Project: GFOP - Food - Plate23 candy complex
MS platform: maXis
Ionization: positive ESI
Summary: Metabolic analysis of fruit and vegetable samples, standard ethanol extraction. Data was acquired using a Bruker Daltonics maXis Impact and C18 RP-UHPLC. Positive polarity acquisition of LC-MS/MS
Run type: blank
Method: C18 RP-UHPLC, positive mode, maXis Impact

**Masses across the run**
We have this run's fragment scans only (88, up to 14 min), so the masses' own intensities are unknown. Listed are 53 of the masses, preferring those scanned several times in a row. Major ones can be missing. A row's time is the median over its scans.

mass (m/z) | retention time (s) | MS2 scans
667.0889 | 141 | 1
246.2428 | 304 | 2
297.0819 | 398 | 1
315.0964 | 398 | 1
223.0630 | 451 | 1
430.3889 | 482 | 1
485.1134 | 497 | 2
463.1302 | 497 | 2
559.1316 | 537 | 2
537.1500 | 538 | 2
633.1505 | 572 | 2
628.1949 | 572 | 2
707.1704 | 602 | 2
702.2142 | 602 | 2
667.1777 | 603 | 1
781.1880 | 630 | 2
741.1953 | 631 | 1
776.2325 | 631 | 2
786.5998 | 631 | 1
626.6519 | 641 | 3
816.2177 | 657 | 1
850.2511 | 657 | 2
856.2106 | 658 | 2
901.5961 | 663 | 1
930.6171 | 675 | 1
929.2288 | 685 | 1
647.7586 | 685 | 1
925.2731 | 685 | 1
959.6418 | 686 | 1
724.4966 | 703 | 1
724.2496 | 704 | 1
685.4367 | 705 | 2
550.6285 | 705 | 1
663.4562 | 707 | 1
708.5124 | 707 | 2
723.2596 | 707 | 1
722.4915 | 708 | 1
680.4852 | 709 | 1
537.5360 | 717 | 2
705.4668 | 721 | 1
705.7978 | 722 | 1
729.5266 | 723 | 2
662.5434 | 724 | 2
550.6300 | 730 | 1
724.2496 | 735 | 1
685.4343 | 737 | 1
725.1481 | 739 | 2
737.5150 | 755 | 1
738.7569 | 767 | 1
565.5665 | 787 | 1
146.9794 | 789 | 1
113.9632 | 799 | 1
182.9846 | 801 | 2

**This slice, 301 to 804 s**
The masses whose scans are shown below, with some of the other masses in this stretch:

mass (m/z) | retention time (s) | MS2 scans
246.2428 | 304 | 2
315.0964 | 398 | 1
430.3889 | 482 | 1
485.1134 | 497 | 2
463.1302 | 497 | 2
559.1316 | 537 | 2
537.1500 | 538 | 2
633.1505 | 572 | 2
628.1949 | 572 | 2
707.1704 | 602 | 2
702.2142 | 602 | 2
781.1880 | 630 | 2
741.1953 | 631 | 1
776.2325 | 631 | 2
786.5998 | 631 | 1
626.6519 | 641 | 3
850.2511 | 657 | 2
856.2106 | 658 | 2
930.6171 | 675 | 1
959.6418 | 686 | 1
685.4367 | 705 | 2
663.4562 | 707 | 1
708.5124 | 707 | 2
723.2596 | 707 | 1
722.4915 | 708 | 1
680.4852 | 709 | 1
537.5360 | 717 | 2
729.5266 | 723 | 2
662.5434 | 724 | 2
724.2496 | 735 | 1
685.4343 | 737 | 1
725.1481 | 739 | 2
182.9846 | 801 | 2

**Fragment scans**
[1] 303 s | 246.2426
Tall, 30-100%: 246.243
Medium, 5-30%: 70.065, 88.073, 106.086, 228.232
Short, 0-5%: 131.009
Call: Likely formula C14H31NO2 ([M+H]+, ion C14H32NO2+). Estimated probability 0.83.
Possible structures (probability): 2-[decyl(2-hydroxyethyl)amino]ethanol, CCCCCCCCCCN(CCO)CCO as [M+H]+ 15% | Myristic acid, CCCCCCCCCCCCCC(=O)O as [M+NH4]+ 3% | not listed 82%
Fragment ions: 246.243 = precursor | 228.232 = C14H30NO+ | 106.086 = C4H12NO2+ | 70.065 = C4H8N+

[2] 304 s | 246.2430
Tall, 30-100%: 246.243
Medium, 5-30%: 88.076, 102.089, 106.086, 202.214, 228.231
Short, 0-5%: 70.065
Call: Composition C14H32NO2+; not identified further. Estimated probability 1.00.
Fragment ions: 246.243 = precursor | 228.231 = C14H30NO+

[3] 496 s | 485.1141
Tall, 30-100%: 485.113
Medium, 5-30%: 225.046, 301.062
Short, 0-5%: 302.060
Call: Tentative composition C23H21F3N2NaO3S+. This ion alone may not settle the call. Estimated probability 0.89.

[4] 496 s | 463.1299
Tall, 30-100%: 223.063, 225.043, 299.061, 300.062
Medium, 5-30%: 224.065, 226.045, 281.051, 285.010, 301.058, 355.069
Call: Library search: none. No formula scored well.

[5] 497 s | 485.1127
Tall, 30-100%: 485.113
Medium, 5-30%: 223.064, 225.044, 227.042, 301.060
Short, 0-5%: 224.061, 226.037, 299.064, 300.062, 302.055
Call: Reads as siloxane background ion. Estimated probability 0.90.

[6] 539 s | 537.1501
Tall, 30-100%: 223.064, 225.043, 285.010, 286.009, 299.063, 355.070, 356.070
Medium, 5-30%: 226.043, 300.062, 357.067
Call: Reads as siloxane background ion. Estimated probability 0.95.

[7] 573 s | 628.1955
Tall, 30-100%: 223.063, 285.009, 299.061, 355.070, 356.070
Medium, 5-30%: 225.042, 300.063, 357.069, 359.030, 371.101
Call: Reads as siloxane background ion. Estimated probability 0.95.

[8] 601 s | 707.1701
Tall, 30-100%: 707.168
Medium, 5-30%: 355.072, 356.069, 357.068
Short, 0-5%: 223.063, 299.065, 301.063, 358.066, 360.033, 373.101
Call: Reads as siloxane background ion. This scan alone may not settle the call. Estimated probability 0.93.

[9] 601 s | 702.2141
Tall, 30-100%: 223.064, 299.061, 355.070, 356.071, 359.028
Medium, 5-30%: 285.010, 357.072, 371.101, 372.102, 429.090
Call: Reads as siloxane background ion. Estimated probability 0.95.

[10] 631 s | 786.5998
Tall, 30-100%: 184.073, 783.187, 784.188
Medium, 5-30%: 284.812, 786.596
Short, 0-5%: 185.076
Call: Fragments are those of a phosphatidylcholine. Mass fits PC 36:2, C44H84NO8P, as [M+H]+.
Fragment ions: 786.596 = precursor | 184.073 = C5H15NO4P+

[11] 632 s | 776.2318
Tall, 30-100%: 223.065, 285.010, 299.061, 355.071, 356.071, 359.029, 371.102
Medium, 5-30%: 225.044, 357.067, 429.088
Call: Reads as siloxane background ion. Estimated probability 0.95.

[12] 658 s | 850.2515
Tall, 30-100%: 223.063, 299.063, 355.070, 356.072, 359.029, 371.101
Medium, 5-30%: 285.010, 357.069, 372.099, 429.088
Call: Reads as siloxane background ion. Estimated probability 0.95.

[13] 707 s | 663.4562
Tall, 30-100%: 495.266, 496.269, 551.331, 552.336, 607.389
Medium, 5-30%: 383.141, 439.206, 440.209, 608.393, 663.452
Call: C42H63O4P, seen as [M+H]+. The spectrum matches Tris(2,4-di-tert-butylphenyl)phosphate, CC(C)(C)c1ccc(OP(=O)(Oc2ccc(C(C)(C)C)cc2C(C)(C)C)Oc2ccc(C(C)(C)C)cc2C(C)(C)C)c(C(C)(C)C)c1 (MSI level 2).
Fragment ions: 663.452 = precursor | 607.389 = C38H56O4P+ | 495.266 = C30H40O4P+ | 383.141 = C22H24O4P+

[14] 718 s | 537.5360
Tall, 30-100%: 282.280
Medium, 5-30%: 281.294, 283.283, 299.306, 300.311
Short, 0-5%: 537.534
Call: Tentatively N-[2-(hexadecanoylamino)ethyl]hexadecanamide, CCCCCCCCCCCCCCCC(=O)NCCNC(=O)CCCCCCCCCCCCCCC or a related isomer (C34H68N2O2, [M+H]+). Estimated probability 0.68. Likely class: Fatty Acyls.
Fragment ions: 537.534 = precursor | 299.306 = C18H39N2O+ | 282.280 = C18H36NO+ | 281.294 = C18H37N2+

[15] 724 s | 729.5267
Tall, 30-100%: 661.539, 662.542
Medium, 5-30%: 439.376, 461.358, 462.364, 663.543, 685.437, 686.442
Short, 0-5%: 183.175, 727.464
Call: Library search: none. Tentative formulas, best first: C42H74NaO8+ 0.17.

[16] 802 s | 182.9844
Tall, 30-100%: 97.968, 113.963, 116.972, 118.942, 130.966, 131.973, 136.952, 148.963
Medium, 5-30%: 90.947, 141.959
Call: Reads as inorganic or metal-containing ion. Estimated probability 0.80.

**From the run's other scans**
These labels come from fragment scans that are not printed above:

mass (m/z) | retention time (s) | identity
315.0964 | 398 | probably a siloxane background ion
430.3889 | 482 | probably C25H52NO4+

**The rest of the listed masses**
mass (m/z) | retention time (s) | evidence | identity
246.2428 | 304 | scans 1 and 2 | probably C14H31NO2 [M+H]+
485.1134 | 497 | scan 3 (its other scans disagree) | tentatively C23H21F3N2NaO3S+
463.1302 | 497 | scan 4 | not assigned
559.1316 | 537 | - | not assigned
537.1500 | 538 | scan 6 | probably a siloxane background ion
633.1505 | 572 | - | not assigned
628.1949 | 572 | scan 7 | probably a siloxane background ion
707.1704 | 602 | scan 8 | probably a siloxane background ion
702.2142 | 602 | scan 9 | probably a siloxane background ion
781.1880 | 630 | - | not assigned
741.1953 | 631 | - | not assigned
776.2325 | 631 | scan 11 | probably a siloxane background ion
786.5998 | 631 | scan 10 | PC 36:2, C44H84NO8P [M+H]+
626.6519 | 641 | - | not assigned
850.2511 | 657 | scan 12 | probably a siloxane background ion
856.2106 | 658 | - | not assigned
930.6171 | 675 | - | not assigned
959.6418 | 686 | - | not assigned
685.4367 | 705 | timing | probably [M+Na]+ of the molecule that gives 663.4562 (putatively Tris(2,4-di-tert-butylphenyl)phosphate), usually a lab contaminant
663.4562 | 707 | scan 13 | putatively Tris(2,4-di-tert-butylphenyl)phosphate, C42H63O4P [M+H]+, usually a lab contaminant
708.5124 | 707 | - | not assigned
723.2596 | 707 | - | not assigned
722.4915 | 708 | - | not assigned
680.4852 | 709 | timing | probably [M+NH4]+ of the molecule that gives 663.4562 (putatively Tris(2,4-di-tert-butylphenyl)phosphate), usually a lab contaminant
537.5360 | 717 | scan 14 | tentatively N-[2-(hexadecanoylamino)ethyl]hexadecanamide or an isomer, C34H68N2O2 [M+H]+, usually a lab contaminant
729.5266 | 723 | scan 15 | not assigned
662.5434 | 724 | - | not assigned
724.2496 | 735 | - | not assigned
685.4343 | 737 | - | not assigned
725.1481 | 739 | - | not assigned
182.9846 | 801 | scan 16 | probably an inorganic or metal-containing ion

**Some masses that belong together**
- At 707 s, 3 masses probably come from one molecule, putatively Tris(2,4-di-tert-butylphenyl)phosphate (C42H63O4P), usually a lab contaminant: 663.4562 [M+H]+, 685.4367 [M+Na]+ and 680.4852 [M+NH4]+.